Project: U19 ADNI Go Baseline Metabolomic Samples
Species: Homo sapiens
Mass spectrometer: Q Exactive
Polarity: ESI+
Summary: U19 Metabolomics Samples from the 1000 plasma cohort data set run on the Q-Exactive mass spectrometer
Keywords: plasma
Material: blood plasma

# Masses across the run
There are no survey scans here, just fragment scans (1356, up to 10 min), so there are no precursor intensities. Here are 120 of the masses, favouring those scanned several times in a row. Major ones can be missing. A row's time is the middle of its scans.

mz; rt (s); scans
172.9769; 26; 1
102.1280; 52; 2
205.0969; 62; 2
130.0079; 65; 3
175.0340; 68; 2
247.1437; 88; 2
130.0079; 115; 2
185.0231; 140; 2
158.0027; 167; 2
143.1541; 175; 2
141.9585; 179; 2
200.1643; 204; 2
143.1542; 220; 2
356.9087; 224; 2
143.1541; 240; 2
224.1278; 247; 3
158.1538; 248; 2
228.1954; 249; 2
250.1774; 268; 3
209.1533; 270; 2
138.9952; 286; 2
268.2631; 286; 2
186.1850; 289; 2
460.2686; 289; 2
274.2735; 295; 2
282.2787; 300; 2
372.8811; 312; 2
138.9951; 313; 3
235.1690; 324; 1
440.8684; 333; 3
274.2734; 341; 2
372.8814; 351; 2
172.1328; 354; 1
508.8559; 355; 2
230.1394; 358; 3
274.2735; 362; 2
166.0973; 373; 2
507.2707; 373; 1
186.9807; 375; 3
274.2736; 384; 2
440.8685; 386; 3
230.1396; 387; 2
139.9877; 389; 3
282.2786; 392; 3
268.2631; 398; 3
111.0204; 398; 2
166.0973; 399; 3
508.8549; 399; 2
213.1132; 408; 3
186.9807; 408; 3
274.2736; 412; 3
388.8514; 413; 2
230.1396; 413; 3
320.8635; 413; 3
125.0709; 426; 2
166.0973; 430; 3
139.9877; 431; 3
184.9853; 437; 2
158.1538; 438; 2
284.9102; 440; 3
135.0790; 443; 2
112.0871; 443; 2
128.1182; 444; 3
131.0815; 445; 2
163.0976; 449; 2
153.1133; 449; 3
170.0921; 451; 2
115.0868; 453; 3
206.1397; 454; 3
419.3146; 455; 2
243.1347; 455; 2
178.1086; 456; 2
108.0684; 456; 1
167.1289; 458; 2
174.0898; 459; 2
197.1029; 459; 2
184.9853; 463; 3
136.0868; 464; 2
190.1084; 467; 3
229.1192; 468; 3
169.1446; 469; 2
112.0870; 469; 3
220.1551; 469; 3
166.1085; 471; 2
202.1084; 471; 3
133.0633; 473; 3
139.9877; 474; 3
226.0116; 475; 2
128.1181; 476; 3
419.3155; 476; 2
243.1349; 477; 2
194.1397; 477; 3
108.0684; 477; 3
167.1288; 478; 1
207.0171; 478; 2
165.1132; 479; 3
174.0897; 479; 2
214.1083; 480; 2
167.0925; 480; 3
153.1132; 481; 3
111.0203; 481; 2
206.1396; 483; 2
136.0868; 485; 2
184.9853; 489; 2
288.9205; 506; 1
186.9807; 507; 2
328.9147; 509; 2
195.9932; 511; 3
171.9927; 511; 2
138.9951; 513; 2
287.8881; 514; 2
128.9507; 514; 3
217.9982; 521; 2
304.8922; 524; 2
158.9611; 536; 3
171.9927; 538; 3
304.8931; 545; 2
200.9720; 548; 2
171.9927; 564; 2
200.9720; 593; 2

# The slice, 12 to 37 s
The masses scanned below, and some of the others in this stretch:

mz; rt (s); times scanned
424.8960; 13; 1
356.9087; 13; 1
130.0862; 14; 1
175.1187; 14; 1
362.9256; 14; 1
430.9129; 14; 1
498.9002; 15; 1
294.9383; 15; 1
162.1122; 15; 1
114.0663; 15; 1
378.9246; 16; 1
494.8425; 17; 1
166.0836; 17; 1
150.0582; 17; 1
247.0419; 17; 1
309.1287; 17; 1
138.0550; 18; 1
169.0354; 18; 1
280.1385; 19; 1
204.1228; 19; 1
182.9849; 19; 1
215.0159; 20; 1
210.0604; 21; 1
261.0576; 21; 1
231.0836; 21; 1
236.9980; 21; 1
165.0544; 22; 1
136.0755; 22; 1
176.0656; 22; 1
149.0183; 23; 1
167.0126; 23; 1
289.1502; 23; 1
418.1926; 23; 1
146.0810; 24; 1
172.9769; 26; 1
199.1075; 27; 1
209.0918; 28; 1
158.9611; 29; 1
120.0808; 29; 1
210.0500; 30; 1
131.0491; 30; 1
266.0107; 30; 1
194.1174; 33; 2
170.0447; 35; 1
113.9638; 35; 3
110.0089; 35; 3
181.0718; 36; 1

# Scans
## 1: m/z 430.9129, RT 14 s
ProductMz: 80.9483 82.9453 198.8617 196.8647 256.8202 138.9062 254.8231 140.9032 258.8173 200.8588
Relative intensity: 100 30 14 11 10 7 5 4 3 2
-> Likely salt cluster ion. Estimated probability 0.80.

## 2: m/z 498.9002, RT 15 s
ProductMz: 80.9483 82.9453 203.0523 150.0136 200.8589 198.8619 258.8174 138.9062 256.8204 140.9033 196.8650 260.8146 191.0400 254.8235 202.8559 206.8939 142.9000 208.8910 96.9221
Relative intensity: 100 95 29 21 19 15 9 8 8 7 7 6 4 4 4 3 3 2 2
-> Likely salt cluster ion. Estimated probability 0.80.

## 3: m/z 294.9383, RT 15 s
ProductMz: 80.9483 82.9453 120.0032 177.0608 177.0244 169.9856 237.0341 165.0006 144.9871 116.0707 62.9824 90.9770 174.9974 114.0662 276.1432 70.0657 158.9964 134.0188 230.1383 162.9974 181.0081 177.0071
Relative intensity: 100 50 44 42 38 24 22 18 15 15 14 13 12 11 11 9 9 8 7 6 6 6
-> Likely salt cluster ion. A better scan would help confirm this. Estimated probability 0.78.

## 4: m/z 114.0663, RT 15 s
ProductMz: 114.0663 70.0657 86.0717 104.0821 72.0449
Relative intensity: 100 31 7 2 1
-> The ion is C4H8N3O+.

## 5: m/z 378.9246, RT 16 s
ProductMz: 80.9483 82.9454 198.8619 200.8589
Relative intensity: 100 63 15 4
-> Likely inorganic or metal-containing ion. Estimated probability 0.80.

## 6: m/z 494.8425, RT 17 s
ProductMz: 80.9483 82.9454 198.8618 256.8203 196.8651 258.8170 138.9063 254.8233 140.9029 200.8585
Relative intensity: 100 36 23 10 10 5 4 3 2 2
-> Likely inorganic or metal-containing ion. Estimated probability 0.80.

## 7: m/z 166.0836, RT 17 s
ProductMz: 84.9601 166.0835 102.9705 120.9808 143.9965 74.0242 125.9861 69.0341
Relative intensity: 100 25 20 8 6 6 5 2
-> The ion is C7H13NNaO2+. This ion alone may not settle the call. Much of the strong signal is not assigned to this ion.

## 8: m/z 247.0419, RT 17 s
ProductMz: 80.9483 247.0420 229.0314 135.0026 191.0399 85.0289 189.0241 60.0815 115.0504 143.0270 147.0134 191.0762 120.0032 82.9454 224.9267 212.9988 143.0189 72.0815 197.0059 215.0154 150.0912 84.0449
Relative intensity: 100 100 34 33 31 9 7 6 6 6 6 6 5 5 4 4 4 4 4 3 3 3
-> Best ion formula, uncertain: C7H12NaO8+. This spectrum alone may not be enough to confirm it. Much of the strong signal is not assigned to this ion.

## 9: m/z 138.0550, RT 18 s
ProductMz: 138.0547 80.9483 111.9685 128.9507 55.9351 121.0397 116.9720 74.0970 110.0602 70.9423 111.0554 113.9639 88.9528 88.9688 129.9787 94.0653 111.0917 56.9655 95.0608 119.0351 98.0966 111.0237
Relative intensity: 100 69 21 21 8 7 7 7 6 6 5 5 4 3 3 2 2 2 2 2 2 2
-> Best ion formula, uncertain: C7H8NO2+.

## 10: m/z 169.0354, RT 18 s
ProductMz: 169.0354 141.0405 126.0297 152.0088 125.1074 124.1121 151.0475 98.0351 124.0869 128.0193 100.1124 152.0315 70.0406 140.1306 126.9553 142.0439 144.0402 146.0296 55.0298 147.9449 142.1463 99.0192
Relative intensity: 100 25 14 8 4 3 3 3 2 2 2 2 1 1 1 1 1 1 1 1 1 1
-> Tentatively Uric acid, O=c1[nH]c(=O)c2[nH]c(O)nc2[nH]1 (C5H4N4O3, [M+H]+). A better scan would help confirm this. Estimated probability 0.54.
Possible structures for C5H4N4O3 [M+H]+ (probability): Uric acid, O=c1[nH]c(=O)c2[nH]c(O)nc2[nH]1 54%; 2,4-dihydro-1H-pyrazolo[4,3-d]pyrimidine-3,5,7-trione, O=c1[nH]c(=O)c2[nH][nH]c(=O)c2[nH]1 4%; not listed 42%
Assigned peaks: 55.0298 = C2H3N2+ (C3H2N2O3 lost); 98.0351 = C3H4N3O+ (C2HNO2 lost); 126.0297 = C4H4N3O2+ (HNCO lost); 141.0405 = C4H5N4O2+ (CO lost); 169.0354 = C5H5N4O3+ precursor

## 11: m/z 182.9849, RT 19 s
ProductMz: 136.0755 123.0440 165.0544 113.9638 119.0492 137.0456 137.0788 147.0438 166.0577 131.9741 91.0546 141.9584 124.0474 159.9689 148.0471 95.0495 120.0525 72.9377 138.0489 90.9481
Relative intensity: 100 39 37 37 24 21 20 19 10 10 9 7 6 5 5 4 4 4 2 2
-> Probably not a sample metabolite as such: iron adduct ion, FeC5H7N2O2+. A better scan would help confirm this. Estimated probability 0.76.

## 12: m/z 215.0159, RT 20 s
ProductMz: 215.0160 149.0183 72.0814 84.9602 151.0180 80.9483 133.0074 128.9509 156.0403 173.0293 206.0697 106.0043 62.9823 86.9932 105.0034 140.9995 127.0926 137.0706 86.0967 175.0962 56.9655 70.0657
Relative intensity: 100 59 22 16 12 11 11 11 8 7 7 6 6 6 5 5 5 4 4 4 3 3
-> Best ion formula, uncertain: C6H8NaO7+. A better scan would help confirm this. Much of the strong signal is not assigned to this ion.

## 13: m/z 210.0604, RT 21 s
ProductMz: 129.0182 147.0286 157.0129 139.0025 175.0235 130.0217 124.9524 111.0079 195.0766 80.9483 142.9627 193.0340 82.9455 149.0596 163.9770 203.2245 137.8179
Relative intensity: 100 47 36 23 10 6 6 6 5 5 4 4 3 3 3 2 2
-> [M+NH4]+ of Citric acid (C6H8O7); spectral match. O=C(O)CC(O)(CC(=O)O)C(=O)O Regioisomers cannot be ruled out by MS2. Belongs to Organic acids and derivatives > Carboxylic acids and derivatives.
Assigned peaks: 111.0079 = C5H3O3+; 129.0182 = C5H5O4+; 147.0286 = C5H7O5+ (CH5NO2 lost); 157.0129 = C6H5O5+ (2 H2O + NH3 lost); 175.0235 = C6H7O6+ (H2O + NH3 lost); 193.0340 = C6H9O7+ (NH3 lost)

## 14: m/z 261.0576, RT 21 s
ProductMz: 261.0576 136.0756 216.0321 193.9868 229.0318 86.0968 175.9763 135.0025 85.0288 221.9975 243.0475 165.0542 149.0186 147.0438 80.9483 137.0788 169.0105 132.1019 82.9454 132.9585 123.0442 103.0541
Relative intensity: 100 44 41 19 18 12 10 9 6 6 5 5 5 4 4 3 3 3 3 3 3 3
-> Neutral losses: H2O to 243.0475, CH4O to 229.0318. Low-mass fragments fit 123.0442 C7H7O2+, 103.0541 C8H7+, 85.0288 C4H5O2+.

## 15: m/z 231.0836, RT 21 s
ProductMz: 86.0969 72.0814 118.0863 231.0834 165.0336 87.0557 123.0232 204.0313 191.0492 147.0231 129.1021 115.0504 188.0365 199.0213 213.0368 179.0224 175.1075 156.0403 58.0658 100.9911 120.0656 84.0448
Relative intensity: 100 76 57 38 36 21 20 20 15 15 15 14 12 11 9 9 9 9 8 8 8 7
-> Low-mass fragments fit 120.0656 C4H10NO3+, 115.0504 C4H7N2O2+, 87.0557 C3H7N2O+.

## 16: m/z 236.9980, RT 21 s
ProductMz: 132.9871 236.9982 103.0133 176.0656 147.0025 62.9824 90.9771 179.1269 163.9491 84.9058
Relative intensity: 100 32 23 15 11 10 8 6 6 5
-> Elutes with scan 13, and the two masses fit one molecule, C6H8O7, as [M+NH4]+ there and [M+2Na-H]+ here. Going by this scan only: Likely inorganic or metal-containing ion. A better scan would help confirm this. Estimated probability 0.78.

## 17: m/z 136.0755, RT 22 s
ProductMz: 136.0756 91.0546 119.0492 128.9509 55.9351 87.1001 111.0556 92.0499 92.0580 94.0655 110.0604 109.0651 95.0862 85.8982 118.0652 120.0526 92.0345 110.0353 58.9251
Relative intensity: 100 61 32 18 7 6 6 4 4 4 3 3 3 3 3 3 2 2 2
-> The ion is C8H10NO+. A better scan would help confirm this. Estimated probability 0.98.
Assigned peaks: 91.0546 = C7H7+ (CH3NO lost); 92.0499 = C6H6N+ (C2H4O lost); 94.0655 = C6H8N+ (C2H2O lost); 109.0651 = C7H9O+ (HCN lost); 110.0604 = C6H8NO+ (C2H2 lost); 118.0652 = C8H8N+ (H2O lost); 119.0492 = C8H7O+ (NH3 lost); 136.0756 = C8H10NO+ precursor

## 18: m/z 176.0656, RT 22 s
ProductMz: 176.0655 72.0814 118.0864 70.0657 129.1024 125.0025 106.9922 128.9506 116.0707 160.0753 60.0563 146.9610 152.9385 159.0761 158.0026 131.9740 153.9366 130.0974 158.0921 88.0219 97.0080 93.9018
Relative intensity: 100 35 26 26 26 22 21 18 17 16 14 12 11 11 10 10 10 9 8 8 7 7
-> Best ion formula, uncertain: C5H10N3O4+. Possibly formed in the source.

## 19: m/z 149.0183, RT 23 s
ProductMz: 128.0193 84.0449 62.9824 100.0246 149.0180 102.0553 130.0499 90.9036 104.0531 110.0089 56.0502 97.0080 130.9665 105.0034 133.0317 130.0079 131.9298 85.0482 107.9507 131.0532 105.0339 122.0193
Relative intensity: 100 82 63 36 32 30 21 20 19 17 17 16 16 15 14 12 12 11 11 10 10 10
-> Not annotated.

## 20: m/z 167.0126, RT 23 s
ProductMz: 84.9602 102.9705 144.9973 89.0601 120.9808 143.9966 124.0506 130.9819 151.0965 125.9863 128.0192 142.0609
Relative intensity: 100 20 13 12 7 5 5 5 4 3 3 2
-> Likely inorganic or metal-containing ion. Estimated probability 0.80.

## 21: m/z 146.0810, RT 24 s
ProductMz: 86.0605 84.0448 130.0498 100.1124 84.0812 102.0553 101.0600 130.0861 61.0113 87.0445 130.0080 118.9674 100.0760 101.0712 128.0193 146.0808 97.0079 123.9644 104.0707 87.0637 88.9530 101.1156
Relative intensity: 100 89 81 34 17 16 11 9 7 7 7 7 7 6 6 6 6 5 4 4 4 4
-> Likely 4-acetamidobutanoate, CC(=O)NCCCC(=O)O (C6H11NO3, [M+H]+). Estimated probability 0.82. Likely class: Carboxylic acids and derivatives.
Possible structures for C6H11NO3 [M+H]+ (probability): 4-acetamidobutanoate, CC(=O)NCCCC(=O)O 82%; not listed 18%
Assigned peaks: 84.0448 = C4H6NO+ (C2H6O2 lost); 84.0812 = C5H10N+ (CH2O3 lost); 86.0605 = C4H8NO+ from *CCNC(C)=O; 87.0445 = C4H7O2+ from *CCCC(=O)O; 100.0760 = C5H10NO+ (CH2O2 lost); 101.0600 = C5H9O2+ (CH3NO lost); 102.0553 = C4H8NO2+ (C2H4O lost); 104.0707 = C4H10NO2+ (C2H2O lost); 130.0498 = C5H8NO3+ (CH4 lost); 146.0808 = C6H12NO3+ precursor

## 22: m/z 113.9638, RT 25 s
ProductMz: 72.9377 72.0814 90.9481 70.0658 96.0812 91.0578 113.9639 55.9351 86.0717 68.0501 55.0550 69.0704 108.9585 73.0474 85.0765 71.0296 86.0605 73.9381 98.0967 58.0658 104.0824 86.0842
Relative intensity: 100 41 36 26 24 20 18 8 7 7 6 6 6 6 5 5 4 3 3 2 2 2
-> Probably not a sample metabolite as such: iron adduct ion, FeC2H4NO+. A better scan would help confirm this. Estimated probability 0.95.

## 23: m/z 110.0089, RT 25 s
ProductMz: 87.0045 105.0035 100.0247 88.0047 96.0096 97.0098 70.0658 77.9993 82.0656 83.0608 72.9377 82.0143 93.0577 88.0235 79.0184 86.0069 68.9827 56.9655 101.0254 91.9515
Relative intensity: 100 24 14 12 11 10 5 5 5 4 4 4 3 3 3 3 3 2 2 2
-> Probably not a sample metabolite as such: magnesium adduct ion, MgC3H4NO2+. Estimated probability 0.94.

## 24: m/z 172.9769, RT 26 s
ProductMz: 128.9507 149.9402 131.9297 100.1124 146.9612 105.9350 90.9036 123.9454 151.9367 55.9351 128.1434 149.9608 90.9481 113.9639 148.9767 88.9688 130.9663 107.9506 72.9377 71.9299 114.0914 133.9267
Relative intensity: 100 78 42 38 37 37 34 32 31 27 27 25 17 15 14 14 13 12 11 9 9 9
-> Likely inorganic or metal-containing ion. Estimated probability 0.80.

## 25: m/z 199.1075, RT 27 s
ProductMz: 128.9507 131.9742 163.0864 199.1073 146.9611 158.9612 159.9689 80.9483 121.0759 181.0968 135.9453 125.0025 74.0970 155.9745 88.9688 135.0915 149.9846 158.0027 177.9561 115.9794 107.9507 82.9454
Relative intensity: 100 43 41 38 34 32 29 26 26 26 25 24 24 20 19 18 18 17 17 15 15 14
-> Best ion formula, uncertain: C9H15N2O3+. A better scan would help confirm this. Much of the strong signal is not assigned to this ion.

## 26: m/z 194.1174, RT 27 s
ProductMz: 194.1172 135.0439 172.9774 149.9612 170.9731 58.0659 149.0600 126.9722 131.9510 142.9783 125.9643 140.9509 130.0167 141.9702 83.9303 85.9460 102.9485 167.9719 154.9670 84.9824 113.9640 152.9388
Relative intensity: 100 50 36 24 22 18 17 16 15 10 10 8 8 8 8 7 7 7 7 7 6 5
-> The ion is C11H16NO2+. A better scan would help confirm this.

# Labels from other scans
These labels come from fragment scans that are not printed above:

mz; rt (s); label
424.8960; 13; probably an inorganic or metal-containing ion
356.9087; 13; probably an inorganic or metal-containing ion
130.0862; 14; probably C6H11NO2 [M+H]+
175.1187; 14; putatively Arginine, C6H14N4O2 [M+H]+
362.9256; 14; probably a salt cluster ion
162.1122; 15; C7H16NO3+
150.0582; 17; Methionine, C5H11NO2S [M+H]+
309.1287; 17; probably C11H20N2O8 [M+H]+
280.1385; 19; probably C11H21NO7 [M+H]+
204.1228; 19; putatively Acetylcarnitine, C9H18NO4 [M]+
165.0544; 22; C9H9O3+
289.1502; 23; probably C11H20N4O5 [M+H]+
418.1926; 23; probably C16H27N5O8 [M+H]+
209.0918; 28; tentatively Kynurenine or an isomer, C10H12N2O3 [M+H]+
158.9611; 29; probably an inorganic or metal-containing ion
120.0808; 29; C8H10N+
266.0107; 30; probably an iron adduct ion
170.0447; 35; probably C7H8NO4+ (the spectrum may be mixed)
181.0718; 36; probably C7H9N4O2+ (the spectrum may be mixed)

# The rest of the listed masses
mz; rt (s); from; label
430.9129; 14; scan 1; probably a salt cluster ion
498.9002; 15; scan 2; probably a salt cluster ion
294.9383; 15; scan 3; probably a salt cluster ion
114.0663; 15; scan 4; probably C4H8N3O+
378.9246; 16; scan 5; probably an inorganic or metal-containing ion
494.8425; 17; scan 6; probably an inorganic or metal-containing ion
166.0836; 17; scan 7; probably C7H13NNaO2+ (the spectrum may be mixed)
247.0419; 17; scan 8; tentatively C7H12NaO8+ (the spectrum may be mixed)
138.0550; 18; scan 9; tentatively C7H8NO2+
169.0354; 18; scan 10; tentatively Uric acid, C5H4N4O3 [M+H]+
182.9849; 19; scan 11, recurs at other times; probably an iron adduct ion (perhaps background, or a peak's tail)
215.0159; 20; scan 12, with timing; probably [M+Na]+ of the molecule that gives 210.0604 (putatively Citric acid)
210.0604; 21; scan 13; putatively Citric acid, C6H8O7 [M+NH4]+
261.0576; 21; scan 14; no label
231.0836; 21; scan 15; no label
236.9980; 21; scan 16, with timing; probably [M+2Na-H]+ of the molecule that gives 210.0604 (putatively Citric acid)
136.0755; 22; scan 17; probably C8H10NO+
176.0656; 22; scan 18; tentatively C5H10N3O4+
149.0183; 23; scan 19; no label
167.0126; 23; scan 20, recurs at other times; probably an inorganic or metal-containing ion (perhaps background, or a peak's tail)
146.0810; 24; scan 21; likely 4-acetamidobutanoate, C6H11NO3 [M+H]+
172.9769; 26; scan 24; probably an inorganic or metal-containing ion
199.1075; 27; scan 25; tentatively C9H15N2O3+ (the spectrum may be mixed)
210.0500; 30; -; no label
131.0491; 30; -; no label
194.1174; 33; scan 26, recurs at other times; probably C11H16NO2+ (perhaps background, or a peak's tail)
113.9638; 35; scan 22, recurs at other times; probably an iron adduct ion (perhaps background, or a peak's tail)
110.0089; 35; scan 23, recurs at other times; probably a magnesium adduct ion (perhaps background, or a peak's tail)

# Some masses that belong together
- At 21 s, 3 masses probably come from one molecule, putatively Citric acid (C6H8O7): 210.0604 [M+NH4]+, 215.0159 [M+Na]+ and 236.9980 [M+2Na-H]+.